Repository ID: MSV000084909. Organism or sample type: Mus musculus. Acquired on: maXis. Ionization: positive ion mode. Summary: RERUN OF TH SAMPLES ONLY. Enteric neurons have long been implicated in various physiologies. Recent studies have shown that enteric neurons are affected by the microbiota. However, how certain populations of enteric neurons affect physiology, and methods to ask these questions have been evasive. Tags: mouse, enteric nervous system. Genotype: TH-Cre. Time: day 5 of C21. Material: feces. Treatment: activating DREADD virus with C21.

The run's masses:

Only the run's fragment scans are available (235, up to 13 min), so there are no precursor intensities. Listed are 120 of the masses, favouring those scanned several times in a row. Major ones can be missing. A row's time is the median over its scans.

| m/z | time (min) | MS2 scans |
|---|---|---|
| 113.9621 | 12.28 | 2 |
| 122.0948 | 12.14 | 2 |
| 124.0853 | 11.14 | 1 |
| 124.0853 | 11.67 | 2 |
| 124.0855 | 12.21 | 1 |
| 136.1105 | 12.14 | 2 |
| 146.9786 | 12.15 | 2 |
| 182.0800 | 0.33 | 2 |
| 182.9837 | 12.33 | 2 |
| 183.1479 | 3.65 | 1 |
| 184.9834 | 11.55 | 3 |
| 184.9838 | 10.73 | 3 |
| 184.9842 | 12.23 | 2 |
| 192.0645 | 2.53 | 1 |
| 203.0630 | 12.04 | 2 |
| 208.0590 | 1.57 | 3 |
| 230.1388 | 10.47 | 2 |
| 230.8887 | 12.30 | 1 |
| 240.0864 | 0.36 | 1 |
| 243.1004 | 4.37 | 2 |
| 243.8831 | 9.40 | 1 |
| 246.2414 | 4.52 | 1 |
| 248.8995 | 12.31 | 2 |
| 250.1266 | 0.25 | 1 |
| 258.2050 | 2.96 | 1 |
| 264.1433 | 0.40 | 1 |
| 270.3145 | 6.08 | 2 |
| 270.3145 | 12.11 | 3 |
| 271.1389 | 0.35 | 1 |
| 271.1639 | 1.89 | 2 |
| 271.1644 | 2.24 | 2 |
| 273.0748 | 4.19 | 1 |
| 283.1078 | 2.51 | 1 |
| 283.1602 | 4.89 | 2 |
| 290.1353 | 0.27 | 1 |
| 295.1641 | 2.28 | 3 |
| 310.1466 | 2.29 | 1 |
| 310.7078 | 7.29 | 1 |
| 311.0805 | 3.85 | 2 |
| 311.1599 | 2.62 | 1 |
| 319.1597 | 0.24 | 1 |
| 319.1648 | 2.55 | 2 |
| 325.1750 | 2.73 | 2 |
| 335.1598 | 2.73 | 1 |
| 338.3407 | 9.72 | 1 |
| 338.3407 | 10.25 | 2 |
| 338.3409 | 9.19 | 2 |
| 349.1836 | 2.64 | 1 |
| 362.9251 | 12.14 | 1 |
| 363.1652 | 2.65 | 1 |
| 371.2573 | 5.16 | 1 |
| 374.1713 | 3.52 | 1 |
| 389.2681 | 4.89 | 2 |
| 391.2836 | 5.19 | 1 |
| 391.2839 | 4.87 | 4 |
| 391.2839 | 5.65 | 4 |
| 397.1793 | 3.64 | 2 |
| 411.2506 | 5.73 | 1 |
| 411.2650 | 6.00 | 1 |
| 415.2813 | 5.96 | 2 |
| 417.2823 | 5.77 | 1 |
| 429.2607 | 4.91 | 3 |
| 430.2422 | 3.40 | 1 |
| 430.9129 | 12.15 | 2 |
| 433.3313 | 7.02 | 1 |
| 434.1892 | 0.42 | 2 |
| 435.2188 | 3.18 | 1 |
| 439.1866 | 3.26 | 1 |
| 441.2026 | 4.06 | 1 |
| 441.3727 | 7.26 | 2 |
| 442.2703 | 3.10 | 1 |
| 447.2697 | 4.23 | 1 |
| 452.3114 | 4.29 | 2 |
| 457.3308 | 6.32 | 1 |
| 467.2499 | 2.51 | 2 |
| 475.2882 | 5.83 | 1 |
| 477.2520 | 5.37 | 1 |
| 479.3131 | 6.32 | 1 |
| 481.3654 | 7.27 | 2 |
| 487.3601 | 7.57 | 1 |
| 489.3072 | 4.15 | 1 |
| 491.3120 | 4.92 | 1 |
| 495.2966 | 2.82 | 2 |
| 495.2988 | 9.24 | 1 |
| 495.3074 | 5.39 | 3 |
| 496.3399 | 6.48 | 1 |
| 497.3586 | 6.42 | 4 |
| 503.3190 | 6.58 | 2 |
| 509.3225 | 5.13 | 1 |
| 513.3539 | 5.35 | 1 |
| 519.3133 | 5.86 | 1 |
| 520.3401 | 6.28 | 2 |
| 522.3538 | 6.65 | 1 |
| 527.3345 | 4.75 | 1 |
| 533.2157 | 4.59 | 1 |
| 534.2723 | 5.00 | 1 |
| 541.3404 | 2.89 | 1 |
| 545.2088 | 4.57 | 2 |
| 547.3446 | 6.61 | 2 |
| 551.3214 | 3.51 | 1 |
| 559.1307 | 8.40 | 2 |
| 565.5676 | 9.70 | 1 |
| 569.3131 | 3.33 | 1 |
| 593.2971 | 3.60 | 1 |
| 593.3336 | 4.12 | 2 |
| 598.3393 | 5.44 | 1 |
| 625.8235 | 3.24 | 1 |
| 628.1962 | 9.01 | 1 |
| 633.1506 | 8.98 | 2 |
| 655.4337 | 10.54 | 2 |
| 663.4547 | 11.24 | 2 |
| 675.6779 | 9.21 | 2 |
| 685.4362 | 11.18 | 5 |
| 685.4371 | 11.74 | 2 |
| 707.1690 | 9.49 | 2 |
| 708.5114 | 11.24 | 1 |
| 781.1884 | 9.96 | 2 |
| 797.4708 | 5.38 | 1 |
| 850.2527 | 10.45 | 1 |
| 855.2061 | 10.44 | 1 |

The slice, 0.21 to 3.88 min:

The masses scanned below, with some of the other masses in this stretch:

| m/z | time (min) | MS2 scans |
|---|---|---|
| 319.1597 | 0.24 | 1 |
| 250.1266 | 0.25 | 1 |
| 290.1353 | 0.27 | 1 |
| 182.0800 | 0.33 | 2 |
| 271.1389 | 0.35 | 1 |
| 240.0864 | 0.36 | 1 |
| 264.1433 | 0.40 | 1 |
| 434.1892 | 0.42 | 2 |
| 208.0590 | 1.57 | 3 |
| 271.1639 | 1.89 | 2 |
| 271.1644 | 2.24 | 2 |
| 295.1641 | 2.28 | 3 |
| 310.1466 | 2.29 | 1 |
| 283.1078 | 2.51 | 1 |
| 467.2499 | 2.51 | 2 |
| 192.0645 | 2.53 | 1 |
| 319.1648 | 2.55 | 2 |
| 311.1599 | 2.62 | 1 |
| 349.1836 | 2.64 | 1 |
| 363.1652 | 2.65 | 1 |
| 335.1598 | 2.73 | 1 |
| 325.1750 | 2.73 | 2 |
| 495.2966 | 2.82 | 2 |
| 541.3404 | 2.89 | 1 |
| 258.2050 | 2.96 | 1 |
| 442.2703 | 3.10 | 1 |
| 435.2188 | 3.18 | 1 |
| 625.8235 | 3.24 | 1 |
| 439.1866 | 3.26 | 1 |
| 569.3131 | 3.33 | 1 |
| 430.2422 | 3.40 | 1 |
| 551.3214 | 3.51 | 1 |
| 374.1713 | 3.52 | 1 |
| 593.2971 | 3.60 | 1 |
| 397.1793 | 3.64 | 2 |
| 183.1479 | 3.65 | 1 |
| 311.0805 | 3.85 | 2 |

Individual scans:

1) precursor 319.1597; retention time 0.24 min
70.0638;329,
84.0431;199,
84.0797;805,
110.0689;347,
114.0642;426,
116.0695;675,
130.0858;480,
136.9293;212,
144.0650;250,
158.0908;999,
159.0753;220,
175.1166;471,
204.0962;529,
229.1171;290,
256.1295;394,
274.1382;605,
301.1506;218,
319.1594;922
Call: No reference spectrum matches. Formula candidates: C12H23N4O6+, score 0.74. If right, neutral C12H22N4O6, [M+H]+. Mass differences fit CH3NO to 274.1382. Small ions: 130.0858 C6H12NO2+, 116.0695 C5H10NO2+, 114.0642 C4H8N3O+, 84.0797 C5H10N+, 70.0638 C4H8N+.

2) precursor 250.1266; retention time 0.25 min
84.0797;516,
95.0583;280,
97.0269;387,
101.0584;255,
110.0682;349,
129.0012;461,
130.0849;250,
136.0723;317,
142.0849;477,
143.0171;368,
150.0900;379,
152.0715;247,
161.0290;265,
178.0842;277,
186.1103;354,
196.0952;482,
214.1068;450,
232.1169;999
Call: Likely formula C10H19NO6 ([M+H]+, ion C10H20NO6+). Confidence 0.90.
Candidates for C10H19NO6 [M+H]+, with the chance of each: O=C(O)CCCCNCC(=O)C(O)C(O)CO (in silico): 0.06; O=C(O)CCCCNCC1(O)OCC(O)C1O: 0.05; not listed: 0.89

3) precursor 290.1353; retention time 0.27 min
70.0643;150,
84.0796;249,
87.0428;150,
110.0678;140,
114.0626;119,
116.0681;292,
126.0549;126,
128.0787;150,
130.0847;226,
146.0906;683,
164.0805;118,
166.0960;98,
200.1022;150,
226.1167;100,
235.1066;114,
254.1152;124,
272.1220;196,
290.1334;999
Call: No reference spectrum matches. Formula: undetermined. Mass differences fit H2O to 272.1220, CH2O2 + H2O to 226.1167. Small ions: 126.0549 C6H8NO2+, 116.0681 C5H10NO2+, 87.0428 C4H7O2+, 84.0796 C5H10N+, 70.0643 C4H8N+.

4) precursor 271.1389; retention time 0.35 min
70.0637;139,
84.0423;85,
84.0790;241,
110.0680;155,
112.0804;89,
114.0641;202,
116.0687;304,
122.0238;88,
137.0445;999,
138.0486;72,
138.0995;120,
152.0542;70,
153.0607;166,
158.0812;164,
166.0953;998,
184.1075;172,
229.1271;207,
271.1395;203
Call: Tentatively CC(=O)NC(CCCNc1nc(O)c(C)[nH]1)C(=O)O (C11H18N4O4, [M+H]+). Confidence 0.57.
Candidates for C11H18N4O4 [M+H]+, with the chance of each: CC(=O)NC(CCCNc1nc(O)c(C)[nH]1)C(=O)O: 0.57; not listed: 0.43

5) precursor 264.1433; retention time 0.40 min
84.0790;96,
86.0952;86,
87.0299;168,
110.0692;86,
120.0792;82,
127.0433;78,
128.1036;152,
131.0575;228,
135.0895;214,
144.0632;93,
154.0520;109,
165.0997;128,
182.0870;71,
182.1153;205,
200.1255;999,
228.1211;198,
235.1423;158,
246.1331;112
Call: Tentative composition C11H22NO6+. Confidence 0.80.

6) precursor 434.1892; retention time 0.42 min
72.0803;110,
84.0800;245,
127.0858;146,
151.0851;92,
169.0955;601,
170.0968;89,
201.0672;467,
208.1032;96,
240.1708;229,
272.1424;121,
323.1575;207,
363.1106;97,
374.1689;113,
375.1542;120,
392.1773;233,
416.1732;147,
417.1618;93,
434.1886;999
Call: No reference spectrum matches. Formula candidates: C19H29N3NaO7+, score 0.16. Mass differences fit NH3 to 417.1618, H2O to 416.1732, C2H2O to 392.1773. Small ions: 84.0800 C5H10N+, 72.0803 C4H10N+.

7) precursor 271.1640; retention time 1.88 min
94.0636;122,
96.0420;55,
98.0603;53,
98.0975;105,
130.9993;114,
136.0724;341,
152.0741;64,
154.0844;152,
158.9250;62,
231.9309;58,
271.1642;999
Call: Likely formula C13H22N2O4 ([M+H]+, ion C13H23N2O4+). A better scan would help confirm this. Confidence 0.71.

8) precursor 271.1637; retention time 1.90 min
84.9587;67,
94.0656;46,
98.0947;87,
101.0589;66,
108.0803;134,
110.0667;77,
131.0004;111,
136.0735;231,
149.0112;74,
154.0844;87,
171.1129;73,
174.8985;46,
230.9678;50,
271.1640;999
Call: Likely formula C13H22N2O4 ([M+H]+, ion C13H23N2O4+). A better scan would help confirm this. Confidence 0.70.

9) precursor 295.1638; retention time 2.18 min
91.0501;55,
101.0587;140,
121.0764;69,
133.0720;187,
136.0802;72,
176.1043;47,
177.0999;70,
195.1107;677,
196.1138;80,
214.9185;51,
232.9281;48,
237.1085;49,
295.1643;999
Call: Tentative composition C15H23N2O4+. Confidence 0.61.

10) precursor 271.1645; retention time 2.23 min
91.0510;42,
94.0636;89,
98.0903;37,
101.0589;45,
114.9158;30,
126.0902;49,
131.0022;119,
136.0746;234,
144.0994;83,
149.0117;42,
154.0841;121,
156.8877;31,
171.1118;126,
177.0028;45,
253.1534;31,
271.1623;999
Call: Tentative composition C13H23N2O4+. A better scan would help confirm this. Confidence 0.82.

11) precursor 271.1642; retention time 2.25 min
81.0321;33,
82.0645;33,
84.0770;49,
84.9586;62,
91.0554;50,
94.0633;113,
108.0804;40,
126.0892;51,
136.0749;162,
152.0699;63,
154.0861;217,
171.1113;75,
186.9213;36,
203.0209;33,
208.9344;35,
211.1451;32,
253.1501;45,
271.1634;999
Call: Tentative composition C13H23N2O4+. A better scan would help confirm this. Confidence 0.81.

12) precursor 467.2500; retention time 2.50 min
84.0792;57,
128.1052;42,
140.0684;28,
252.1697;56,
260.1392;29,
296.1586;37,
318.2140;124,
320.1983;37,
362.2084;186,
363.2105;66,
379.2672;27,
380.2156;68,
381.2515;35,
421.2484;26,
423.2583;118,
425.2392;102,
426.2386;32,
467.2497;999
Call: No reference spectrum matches. Formula candidates: C27H35N2O5+, score 0.22. Mass differences fit CO2 to 423.2583. Small ions: 84.0792 C5H10N+.

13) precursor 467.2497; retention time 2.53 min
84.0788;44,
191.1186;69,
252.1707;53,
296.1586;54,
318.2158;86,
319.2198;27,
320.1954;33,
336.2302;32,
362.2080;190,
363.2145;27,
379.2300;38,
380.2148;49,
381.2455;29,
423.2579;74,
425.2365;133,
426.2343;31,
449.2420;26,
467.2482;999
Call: Tentative composition C22H35N4O7+. Confidence 0.58.
Candidates for C22H34N4O7 [M+H]+, with the chance of each: CC(=O)NC(CCCCN=c1ccn(CCCCC(NC(C)=O)C(=O)O)c(C)c1O)C(=O)O: 0.23; not listed: 0.77

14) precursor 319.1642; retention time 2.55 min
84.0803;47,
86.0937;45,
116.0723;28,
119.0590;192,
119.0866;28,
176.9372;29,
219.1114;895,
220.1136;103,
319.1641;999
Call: Tentative composition C17H23N2O4+. This spectrum alone may not be enough to confirm it. Confidence 0.67.

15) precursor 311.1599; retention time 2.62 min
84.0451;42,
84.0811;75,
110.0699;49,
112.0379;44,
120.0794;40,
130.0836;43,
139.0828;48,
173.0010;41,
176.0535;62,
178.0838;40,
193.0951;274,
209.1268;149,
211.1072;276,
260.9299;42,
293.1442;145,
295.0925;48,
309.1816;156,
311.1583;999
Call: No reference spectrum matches. Formula: undetermined. Small ions: 120.0794 C8H10N+, 112.0379 C5H6NO2+, 84.0811 C5H10N+.

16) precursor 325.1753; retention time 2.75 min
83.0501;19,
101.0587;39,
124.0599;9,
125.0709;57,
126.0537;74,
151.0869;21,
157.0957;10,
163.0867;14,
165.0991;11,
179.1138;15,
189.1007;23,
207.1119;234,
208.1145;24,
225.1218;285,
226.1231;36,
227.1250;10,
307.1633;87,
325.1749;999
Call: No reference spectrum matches. Formula candidates: C16H25N2O5+, score 0.88. If right, neutral C16H24N2O5, [M+H]+. Mass differences fit H2O to 307.1633. Small ions: 125.0709 C6H9N2O+.

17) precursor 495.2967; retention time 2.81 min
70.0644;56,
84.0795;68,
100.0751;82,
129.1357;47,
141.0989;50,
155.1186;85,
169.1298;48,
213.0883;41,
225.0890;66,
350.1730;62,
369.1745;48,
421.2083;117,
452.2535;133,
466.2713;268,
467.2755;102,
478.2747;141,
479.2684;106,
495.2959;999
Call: Likely formula C28H38N4O4 ([M+H]+, ion C28H39N4O4+). A better scan would help confirm this. Confidence 0.92.

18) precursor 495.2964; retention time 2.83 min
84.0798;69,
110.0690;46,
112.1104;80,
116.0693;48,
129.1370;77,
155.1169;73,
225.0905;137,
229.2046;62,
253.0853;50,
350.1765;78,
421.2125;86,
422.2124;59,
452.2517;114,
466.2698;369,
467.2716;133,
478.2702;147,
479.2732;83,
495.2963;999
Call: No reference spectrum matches. Formula: undetermined. Small ions: 129.1370 C7H17N2+, 116.0693 C5H10NO2+, 112.1104 C7H14N+, 84.0798 C5H10N+.

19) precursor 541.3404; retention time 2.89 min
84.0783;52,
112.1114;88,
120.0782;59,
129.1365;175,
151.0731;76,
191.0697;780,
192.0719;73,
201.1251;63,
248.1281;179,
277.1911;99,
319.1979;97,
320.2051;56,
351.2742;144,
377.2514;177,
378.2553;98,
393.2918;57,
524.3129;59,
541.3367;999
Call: Likely formula C30H44N4O5 ([M+H]+, ion C30H45N4O5+). Confidence 0.85.

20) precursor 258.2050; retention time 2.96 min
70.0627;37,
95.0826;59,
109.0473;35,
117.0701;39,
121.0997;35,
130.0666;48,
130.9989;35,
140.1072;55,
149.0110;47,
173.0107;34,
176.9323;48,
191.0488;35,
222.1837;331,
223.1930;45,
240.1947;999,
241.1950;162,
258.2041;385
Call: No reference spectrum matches. Formula candidates: C14H28NO3+, score 0.90. If right, neutral C14H27NO3, [M+H]+. Mass differences fit 2 H2O to 222.1837.

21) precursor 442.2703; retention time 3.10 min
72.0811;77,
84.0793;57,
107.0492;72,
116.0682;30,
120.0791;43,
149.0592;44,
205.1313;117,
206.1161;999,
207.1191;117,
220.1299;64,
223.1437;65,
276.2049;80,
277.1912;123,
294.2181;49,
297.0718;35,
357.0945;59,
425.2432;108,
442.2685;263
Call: Likely formula C25H35N3O4 ([M+H]+, ion C25H36N3O4+). Confidence 0.84. Likely class: Phenols.
Candidates for C25H35N3O4 [M+H]+, with the chance of each: NCCCCN(CCCNC(=O)CCc1ccc(O)cc1)C(=O)CCc1ccc(O)cc1 (in silico): 0.11; O=C(CCc1ccc(O)cc1)NCCCCNCCCNC(=O)CCc1ccc(O)cc1 (in silico): 0.05; not listed: 0.84

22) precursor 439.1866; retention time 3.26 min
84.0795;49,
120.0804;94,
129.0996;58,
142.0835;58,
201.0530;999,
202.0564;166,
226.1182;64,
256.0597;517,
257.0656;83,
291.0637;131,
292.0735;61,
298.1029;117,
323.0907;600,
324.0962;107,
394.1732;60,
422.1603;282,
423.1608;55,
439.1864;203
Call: Likely formula C24H26N2O6 ([M+H]+, ion C24H27N2O6+). Confidence 0.83.

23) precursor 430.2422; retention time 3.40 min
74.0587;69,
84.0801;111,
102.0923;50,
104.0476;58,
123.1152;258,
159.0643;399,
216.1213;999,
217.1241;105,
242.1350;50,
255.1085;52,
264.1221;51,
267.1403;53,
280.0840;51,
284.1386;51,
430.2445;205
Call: [M+H]+ of C21H35NO8, probably COC(=O)CCC(=O)OCCN1C(C)(C)CC(OC(=O)CCC(=O)OC)CC1(C)C. Confidence 0.76.
Candidates for C21H35NO8 [M+H]+, with the chance of each: COC(=O)CCC(=O)OCCN1C(C)(C)CC(OC(=O)CCC(=O)OC)CC1(C)C: 0.76; not listed: 0.24

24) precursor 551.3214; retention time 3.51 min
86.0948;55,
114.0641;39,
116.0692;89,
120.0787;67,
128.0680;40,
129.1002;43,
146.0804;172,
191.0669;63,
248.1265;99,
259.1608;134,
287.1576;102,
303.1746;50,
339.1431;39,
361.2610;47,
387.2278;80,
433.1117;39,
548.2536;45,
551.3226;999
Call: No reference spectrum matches. Formula: undetermined. Small ions: 116.0692 C5H10NO2+, 114.0641 C4H8N3O+, 86.0948 C5H12N+.

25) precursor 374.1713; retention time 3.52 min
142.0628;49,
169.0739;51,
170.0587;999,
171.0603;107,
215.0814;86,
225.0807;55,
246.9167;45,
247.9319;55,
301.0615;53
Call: Tentative composition C19H24N3O5+. A better scan would help confirm this. Confidence 0.73.

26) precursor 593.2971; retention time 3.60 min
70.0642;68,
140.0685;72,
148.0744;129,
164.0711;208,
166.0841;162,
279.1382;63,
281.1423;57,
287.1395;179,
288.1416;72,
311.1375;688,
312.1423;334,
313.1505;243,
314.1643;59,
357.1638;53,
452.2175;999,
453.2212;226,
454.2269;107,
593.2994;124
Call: Likely formula C32H40N4O7 ([M+H]+, ion C32H41N4O7+). Confidence 0.86.

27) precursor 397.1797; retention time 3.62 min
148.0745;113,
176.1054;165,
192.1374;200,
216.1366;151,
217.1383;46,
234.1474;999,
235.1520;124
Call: Tentative composition C19H29N2O5S+. Confidence 0.56.

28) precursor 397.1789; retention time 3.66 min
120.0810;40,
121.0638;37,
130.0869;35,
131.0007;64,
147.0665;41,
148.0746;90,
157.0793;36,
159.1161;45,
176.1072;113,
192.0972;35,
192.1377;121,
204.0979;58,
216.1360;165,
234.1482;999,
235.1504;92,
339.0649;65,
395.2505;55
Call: Tentative composition C19H29N2O5S+. Confidence 0.56.

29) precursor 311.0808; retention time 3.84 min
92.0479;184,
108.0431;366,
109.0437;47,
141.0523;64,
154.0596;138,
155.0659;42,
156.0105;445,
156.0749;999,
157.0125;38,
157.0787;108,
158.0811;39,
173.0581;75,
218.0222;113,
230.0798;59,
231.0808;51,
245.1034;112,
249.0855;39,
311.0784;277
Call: [M+H]+ of C12H14N4O4S, probably Sulfadimethoxine, COc1cc(NS(=O)(=O)c2ccc(N)cc2)nc(OC)n1. Confidence 0.78.
Candidates for C12H14N4O4S [M+H]+, with the chance of each: Sulfadimethoxine, COc1cc(NS(=O)(=O)c2ccc(N)cc2)nc(OC)n1: 0.78; sulphamoprine, COc1cc(OC)nc(NS(=O)(=O)c2ccc(N)cc2)n1: 0.09; Sulfadoxine, COc1ncnc(NS(=O)(=O)c2ccc(N)cc2)c1OC: 0.05; not listed: 0.08

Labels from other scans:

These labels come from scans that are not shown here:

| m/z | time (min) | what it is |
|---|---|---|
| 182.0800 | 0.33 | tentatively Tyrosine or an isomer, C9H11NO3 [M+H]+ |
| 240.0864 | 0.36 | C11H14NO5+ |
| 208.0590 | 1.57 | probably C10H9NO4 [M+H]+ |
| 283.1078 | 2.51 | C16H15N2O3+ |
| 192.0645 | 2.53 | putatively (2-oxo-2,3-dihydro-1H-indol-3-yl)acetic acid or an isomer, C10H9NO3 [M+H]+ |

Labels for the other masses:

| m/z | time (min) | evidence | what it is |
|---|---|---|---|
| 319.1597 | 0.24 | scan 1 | unlabelled |
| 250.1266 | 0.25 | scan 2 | probably C10H19NO6 [M+H]+ |
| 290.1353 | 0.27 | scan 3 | unlabelled |
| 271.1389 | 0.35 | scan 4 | tentatively CC(=O)NC(CCCNc1nc(O)c(C)[nH]1)C(=O)O, C11H18N4O4 [M+H]+ |
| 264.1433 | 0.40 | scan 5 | tentatively C11H22NO6+ |
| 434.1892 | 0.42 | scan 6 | unlabelled |
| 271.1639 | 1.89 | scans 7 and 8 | probably C13H22N2O4 [M+H]+ |
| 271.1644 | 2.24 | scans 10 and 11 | tentatively C13H23N2O4+ |
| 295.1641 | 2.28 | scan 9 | tentatively C15H23N2O4+ |
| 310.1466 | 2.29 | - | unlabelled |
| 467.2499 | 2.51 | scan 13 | tentatively C22H35N4O7+ |
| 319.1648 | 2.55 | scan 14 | tentatively C17H23N2O4+ |
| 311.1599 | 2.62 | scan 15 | unlabelled |
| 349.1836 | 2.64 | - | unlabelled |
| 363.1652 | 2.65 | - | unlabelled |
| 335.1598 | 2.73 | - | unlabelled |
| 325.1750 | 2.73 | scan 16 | unlabelled |
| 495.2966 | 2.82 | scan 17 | probably C28H38N4O4 [M+H]+ |
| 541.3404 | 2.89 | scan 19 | probably C30H44N4O5 [M+H]+ |
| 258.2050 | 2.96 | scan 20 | unlabelled |
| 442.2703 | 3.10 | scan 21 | probably C25H35N3O4 [M+H]+ |
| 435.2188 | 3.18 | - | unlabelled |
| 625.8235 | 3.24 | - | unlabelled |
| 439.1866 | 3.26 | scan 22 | probably C24H26N2O6 [M+H]+ |
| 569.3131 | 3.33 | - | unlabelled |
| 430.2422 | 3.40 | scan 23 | likely COC(=O)CCC(=O)OCCN1C(C)(C)CC(OC(=O)CCC(=O)OC)CC1(C)C, C21H35NO8 [M+H]+, usually a lab contaminant |
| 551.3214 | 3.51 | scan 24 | unlabelled |
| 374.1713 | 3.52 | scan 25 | tentatively C19H24N3O5+ |
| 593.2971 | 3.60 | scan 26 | probably C32H40N4O7 [M+H]+ |
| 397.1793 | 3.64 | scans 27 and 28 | tentatively C19H29N2O5S+ |
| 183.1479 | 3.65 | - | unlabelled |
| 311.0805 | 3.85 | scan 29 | likely Sulfadimethoxine, C12H14N4O4S [M+H]+, often an added standard |